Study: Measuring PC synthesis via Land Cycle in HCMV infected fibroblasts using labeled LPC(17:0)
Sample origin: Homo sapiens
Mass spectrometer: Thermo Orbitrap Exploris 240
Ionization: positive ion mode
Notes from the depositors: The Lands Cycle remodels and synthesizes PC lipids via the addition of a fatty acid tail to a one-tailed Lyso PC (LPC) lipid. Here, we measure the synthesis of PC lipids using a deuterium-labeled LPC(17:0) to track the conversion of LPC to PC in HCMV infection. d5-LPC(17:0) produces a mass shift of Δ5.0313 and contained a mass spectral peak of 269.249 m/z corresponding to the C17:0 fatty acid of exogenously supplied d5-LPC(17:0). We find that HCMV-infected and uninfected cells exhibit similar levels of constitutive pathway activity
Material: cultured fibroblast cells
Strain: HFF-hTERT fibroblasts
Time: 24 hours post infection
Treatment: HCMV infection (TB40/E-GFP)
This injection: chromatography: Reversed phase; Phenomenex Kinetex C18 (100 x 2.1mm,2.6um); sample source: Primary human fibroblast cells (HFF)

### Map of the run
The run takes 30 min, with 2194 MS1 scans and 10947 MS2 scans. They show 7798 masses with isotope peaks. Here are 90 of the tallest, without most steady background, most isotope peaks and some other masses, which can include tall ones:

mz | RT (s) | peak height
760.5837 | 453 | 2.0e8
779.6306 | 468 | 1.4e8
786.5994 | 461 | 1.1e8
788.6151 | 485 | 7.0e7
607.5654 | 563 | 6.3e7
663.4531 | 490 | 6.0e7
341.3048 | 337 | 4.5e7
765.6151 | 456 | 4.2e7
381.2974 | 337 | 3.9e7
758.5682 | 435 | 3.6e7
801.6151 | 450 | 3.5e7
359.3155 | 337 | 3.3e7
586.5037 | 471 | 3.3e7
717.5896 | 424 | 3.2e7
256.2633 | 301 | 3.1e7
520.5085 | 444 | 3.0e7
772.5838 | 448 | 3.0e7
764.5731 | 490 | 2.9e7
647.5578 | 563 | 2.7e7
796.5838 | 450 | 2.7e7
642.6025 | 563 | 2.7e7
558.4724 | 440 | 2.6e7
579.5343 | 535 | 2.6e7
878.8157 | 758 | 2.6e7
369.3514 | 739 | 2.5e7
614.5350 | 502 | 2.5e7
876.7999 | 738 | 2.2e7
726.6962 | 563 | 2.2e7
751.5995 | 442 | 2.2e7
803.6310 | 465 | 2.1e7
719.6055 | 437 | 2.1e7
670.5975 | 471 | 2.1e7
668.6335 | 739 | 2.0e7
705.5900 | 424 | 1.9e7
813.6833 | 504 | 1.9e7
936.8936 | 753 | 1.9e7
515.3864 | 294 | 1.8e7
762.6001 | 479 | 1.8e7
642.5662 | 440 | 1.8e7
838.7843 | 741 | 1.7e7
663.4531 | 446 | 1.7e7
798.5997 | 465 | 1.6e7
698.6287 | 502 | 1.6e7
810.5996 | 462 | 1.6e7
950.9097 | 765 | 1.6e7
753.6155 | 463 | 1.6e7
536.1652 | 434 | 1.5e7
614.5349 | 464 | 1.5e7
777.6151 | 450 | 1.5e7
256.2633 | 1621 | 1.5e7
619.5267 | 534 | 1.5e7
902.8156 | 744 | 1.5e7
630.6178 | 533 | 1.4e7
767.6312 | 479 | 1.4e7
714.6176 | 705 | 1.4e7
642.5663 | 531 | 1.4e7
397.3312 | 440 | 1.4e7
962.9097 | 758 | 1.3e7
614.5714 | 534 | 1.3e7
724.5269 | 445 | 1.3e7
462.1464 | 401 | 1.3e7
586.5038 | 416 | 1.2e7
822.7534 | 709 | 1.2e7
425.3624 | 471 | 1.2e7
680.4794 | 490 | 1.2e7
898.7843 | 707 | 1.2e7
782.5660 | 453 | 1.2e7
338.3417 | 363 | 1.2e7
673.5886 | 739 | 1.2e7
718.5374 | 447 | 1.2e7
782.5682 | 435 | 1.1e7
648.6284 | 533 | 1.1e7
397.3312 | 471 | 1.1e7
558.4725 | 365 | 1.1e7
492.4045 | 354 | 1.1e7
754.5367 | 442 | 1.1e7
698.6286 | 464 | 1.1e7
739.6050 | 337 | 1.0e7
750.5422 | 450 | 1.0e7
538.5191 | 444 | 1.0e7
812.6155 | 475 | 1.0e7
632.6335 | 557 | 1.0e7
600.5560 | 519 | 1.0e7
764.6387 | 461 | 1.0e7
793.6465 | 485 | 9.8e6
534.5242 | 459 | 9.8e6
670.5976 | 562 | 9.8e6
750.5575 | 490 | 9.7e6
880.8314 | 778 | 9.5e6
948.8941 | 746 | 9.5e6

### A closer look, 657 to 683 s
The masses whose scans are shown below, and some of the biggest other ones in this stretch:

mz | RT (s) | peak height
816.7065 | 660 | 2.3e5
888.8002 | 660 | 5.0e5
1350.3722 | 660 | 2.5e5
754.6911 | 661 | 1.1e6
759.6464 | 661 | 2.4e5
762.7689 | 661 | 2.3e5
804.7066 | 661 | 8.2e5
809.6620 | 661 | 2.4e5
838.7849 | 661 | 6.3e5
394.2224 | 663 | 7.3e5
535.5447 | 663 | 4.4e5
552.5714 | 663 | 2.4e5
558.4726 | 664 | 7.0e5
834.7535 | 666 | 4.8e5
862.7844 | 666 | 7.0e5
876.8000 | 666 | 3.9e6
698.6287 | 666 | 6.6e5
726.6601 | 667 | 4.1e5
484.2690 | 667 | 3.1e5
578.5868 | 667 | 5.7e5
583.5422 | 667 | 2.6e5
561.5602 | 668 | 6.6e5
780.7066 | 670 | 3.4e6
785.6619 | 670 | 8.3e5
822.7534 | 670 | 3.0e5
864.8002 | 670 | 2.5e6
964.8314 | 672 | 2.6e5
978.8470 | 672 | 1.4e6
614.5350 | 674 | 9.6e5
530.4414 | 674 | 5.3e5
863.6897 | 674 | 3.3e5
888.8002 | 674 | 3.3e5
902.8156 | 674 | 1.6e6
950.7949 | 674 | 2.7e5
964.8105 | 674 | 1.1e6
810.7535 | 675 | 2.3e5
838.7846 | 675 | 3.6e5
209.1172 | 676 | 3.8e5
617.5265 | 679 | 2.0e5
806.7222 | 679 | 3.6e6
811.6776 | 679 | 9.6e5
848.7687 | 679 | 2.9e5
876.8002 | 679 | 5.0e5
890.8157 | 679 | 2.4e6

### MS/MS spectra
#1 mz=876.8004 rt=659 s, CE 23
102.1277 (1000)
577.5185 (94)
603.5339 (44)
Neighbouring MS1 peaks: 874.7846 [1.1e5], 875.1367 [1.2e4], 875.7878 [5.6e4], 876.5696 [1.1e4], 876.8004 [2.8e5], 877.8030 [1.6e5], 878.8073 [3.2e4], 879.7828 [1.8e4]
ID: Best ion formula, uncertain: C55H106NO6+. (p = 0.87).
Annotated peaks: 603.5339 C39H71O4+ | 577.5185 C37H69O4+

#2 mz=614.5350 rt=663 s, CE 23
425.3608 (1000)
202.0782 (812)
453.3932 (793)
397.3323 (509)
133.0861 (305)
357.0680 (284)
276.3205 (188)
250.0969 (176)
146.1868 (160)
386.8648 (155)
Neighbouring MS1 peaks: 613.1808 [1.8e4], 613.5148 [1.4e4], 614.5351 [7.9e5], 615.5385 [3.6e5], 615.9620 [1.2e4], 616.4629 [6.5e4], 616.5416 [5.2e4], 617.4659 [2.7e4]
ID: Ion formula C36H72NO6+; adduct and structure open.

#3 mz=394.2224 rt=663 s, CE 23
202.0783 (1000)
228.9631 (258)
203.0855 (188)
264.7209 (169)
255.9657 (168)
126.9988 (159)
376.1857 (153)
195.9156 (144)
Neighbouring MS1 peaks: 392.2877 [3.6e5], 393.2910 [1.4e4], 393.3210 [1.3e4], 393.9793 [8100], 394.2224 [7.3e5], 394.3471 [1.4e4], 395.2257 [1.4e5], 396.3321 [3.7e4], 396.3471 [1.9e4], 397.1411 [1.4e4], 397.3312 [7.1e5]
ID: Best ion formula, uncertain: C21H32NO6+. This scan alone may not settle the call. (p = 0.82).
Annotated peaks: 203.0855 C16H11+ | 202.0783 C16H10+•
Ranked candidates for C21H28O6 [M+NH4]+: Bisphenol A bis(2,3-dihydroxypropyl) ether, CC(C)(c1ccc(OCC(O)CO)cc1)c1ccc(OCC(O)CO)cc1 0.10 | none of these 0.90

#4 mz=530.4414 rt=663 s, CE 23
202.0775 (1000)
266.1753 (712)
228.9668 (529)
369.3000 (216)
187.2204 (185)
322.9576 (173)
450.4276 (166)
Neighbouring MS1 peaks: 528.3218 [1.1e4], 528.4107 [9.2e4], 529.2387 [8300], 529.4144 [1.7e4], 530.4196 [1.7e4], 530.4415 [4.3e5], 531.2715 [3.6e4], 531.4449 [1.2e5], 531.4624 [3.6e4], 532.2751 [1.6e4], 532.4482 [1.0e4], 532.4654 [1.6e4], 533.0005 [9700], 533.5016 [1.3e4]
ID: Best ion formula, uncertain: C30H60NO6+.

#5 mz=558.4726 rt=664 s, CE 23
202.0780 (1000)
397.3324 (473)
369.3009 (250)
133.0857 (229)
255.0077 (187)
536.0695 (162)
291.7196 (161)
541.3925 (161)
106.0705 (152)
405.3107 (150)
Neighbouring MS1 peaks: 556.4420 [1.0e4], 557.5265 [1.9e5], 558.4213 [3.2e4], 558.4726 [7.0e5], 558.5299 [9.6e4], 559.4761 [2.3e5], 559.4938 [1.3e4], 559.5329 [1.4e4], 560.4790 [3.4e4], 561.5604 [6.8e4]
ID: Best ion formula, uncertain: C32H64NO6+.

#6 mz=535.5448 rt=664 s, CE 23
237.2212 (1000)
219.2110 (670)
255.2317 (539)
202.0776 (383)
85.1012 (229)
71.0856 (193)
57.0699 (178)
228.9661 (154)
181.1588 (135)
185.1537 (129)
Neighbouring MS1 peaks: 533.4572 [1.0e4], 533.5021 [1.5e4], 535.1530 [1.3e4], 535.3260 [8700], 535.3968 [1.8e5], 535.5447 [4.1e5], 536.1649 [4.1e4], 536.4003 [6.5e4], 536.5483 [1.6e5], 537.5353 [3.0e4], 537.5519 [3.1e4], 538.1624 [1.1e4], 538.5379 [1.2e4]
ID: Best ion formula, uncertain: C36H71O2+. This scan alone may not settle the call. (p = 0.72).
Annotated peaks: 255.2317 C16H31O2+ | 237.2212 C16H29O+ | 219.2110 C16H27+ | 185.1537 C11H21O2+ | 181.1588 C12H21O+ | 85.1012 C6H13+ | 71.0856 C5H11+ | 57.0699 C4H9+
Ranked candidates for C36H70O2 [M+H]+: icosyl (Z)-hexadec-9-enoate, CCCCCCC=CCCCCCCCC(=O)OCCCCCCCCCCCCCCCCCCCC 0.14 | icosan-9-yl (Z)-hexadec-9-enoate, CCCCCCC=CCCCCCCCC(=O)OC(CCCCCCCC)CCCCCCCCCCC 0.05 | none of these 0.81

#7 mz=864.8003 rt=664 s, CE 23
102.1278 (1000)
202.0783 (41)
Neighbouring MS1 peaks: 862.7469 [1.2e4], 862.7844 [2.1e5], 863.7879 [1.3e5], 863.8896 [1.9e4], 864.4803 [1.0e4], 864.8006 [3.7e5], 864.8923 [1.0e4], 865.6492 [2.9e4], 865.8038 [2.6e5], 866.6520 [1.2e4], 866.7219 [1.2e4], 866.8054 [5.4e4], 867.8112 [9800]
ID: Best ion formula, uncertain: C54H106NO6+. (p = 0.81)

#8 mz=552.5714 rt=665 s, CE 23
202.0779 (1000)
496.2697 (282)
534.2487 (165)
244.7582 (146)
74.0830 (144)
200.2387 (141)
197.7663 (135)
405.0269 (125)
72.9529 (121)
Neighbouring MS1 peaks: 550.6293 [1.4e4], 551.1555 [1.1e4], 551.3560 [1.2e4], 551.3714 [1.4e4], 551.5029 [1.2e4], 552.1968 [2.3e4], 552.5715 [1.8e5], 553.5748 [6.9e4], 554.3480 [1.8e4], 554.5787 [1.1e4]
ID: Best ion formula, uncertain: C36H74NO2+. Another ion of the same compound would help confirm this.

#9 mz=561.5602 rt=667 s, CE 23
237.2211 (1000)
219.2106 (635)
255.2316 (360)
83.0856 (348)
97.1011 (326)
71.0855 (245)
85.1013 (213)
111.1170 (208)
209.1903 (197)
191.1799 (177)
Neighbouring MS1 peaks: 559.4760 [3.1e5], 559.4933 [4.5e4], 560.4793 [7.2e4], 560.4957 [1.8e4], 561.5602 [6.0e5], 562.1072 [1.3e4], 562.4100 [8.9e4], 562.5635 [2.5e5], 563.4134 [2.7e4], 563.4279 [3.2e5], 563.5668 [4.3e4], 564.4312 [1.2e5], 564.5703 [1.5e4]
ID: Best ion formula, uncertain: C38H73O2+. (p = 0.85). Class: Fatty Acyls.
Annotated peaks: 255.2316 C16H31O2+ | 237.2211 C16H29O+ | 219.2106 C16H27+ | 209.1903 C14H25O+ | 191.1799 C14H23+ | 111.1170 C8H15+ | 97.1011 C7H13+ | 85.1013 C6H13+ | 83.0856 C6H11+ | 71.0855 C5H11+

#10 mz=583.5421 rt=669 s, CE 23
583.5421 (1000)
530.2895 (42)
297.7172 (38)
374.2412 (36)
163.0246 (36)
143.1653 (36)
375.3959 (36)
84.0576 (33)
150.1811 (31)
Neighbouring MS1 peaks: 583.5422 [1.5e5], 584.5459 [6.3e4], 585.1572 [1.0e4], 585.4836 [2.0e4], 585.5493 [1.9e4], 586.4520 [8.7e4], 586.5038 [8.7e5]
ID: Best ion formula, uncertain: C38H72NaO2+. Another ion of the same compound would help confirm this.

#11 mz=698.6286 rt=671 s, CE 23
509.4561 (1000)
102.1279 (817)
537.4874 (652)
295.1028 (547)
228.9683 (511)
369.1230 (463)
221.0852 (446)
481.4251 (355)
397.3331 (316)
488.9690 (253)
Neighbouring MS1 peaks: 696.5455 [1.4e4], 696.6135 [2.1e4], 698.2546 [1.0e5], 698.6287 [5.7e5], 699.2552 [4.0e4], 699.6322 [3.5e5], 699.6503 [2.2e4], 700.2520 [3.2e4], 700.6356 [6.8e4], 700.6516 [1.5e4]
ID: Best ion formula, uncertain: C42H84NO6+. This scan alone may not settle the call.

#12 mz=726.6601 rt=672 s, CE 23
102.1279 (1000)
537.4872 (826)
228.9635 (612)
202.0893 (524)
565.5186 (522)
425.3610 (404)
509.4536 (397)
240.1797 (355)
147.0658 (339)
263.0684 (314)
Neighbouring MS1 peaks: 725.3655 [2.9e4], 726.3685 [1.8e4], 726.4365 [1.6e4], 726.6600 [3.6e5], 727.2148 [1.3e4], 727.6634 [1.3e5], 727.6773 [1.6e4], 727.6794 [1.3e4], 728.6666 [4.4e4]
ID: Ion formula C44H88NO6+; adduct and structure open. This scan alone may not settle the call. (p = 0.93).
Annotated peaks: 565.5186 C36H69O4+ | 537.4872 C34H65O4+ | 425.3610 C26H49O4+ | 147.0658 C6H11O4+

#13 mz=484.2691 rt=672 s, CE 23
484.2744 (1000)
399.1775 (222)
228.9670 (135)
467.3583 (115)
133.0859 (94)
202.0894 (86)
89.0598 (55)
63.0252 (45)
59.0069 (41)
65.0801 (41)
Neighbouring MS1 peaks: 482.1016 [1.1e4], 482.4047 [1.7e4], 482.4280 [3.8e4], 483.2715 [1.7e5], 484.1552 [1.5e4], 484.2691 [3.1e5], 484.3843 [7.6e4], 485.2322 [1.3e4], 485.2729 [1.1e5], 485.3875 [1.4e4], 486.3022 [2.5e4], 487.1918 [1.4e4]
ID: Unknown.

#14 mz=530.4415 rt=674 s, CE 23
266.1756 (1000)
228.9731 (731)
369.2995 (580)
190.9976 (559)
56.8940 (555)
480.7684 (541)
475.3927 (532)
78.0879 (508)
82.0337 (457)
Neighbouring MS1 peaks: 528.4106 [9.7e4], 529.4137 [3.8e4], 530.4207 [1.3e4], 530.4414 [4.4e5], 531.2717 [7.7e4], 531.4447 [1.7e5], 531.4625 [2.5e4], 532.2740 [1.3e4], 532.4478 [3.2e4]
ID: Best ion formula, uncertain: C30H60NO6+. Much of the strong signal is not assigned to this ion.

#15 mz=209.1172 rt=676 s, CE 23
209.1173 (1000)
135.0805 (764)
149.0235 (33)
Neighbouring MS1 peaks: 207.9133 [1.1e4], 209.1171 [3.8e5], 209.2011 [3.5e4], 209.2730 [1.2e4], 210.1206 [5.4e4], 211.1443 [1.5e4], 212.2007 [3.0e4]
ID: Likely formula C12H16O3 ([M+H]+, ion C12H17O3+). (p = 0.84).
Annotated peaks: 209.1173 precursor | 135.0805 C9H11O+ loss of C3H6O2

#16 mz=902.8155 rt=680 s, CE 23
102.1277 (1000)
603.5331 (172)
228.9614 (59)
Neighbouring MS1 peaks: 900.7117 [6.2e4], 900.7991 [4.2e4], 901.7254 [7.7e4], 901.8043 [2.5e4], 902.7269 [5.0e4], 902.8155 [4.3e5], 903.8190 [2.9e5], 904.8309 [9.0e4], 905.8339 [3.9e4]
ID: Ion formula C57H108NO6+; adduct and structure open. This scan alone may not settle the call. (p = 0.98).
Annotated peaks: 603.5331 C39H71O4+

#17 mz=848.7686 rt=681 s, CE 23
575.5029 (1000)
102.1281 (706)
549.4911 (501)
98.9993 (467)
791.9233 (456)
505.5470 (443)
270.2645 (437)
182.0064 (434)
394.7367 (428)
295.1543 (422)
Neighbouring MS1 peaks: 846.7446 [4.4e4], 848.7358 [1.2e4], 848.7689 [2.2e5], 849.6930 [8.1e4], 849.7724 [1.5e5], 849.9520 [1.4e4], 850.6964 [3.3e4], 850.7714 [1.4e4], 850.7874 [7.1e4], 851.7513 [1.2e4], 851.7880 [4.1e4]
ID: Best ion formula, uncertain: C53H102NO6+.

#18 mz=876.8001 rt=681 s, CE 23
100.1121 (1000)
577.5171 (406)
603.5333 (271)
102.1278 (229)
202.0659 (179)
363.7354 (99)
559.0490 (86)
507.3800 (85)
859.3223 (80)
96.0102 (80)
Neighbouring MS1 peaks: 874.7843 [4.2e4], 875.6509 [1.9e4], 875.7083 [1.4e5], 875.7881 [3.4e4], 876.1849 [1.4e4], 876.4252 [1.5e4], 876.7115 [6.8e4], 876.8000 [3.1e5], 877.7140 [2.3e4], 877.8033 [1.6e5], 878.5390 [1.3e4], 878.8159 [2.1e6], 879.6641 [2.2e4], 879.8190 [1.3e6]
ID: Best ion formula, uncertain: C55H106NO6+. (p = 0.89).
Annotated peaks: 603.5333 C39H71O4+ | 577.5171 C37H69O4+

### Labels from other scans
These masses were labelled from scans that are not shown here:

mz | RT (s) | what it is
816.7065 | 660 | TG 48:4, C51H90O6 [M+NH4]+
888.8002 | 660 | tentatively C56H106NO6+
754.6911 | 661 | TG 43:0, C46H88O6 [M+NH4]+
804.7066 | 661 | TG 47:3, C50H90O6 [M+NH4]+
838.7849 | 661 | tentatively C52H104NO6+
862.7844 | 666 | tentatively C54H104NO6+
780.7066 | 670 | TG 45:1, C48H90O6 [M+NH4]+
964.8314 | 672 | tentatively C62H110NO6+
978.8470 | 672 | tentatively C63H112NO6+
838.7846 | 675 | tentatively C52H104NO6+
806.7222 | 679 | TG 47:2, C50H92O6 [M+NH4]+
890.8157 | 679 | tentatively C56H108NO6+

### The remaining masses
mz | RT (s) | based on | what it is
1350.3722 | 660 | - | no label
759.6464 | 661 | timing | probably [M+Na]+ of the molecule that gives 754.6911 (TG 43:0)
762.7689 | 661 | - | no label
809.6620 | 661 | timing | probably [M+Na]+ of the molecule that gives 804.7066 (TG 47:3)
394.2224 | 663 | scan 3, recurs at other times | tentatively C21H32NO6+ (perhaps background, or a peak's tail)
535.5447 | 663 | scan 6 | tentatively C36H71O2+
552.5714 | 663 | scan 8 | tentatively C36H74NO2+
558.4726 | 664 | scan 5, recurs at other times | tentatively C32H64NO6+ (perhaps background, or a peak's tail)
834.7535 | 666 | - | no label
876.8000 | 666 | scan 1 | tentatively C55H106NO6+
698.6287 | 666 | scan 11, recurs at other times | tentatively C42H84NO6+ (perhaps background, or a peak's tail)
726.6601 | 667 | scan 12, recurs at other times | probably C44H88NO6+ (perhaps background, or a peak's tail)
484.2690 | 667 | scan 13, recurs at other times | no label (perhaps background, or a peak's tail)
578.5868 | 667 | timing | probably [M+NH4]+ of the molecule that gives 583.5422 (tentatively C38H72O2)
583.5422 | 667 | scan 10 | tentatively C38H72NaO2+, which with 561.5602 and 578.5868 fits [M+Na]+ of C38H72O2
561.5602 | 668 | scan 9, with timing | probably [M+H]+ of the molecule that gives 583.5422 (tentatively C38H72O2)
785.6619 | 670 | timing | probably [M+Na]+ of the molecule that gives 780.7066 (TG 45:1)
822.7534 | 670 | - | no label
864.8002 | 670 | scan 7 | tentatively C54H106NO6+
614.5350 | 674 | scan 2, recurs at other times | probably C36H72NO6+ (perhaps background, or a peak's tail)
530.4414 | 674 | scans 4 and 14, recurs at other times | tentatively C30H60NO6+ (perhaps background, or a peak's tail)
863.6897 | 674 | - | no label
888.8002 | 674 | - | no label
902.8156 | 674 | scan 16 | probably C57H108NO6+
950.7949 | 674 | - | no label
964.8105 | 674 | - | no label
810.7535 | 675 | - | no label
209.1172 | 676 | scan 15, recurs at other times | probably C12H16O3 [M+H]+ (perhaps background, or a peak's tail)
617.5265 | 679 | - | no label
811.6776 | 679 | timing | probably [M+Na]+ of the molecule that gives 806.7222 (TG 47:2)
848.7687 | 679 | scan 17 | tentatively C53H102NO6+
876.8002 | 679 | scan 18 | tentatively C55H106NO6+

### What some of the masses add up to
- At 661 s, 2 masses probably come from one molecule, TG 43:0 (C46H88O6): 754.6911 [M+NH4]+ and 759.6464 [M+Na]+.
- At 661 s, 2 masses probably come from one molecule, TG 47:3 (C50H90O6): 804.7066 [M+NH4]+ and 809.6620 [M+Na]+.
- At 667 s, 3 masses probably come from one molecule, C38H72O2: 583.5422 [M+Na]+, 561.5602 [M+H]+ and 578.5868 [M+NH4]+.
- At 670 s, 2 masses probably come from one molecule, TG 45:1 (C48H90O6): 780.7066 [M+NH4]+ and 785.6619 [M+Na]+.
- At 679 s, 2 masses probably come from one molecule, TG 47:2 (C50H92O6): 806.7222 [M+NH4]+ and 811.6776 [M+Na]+.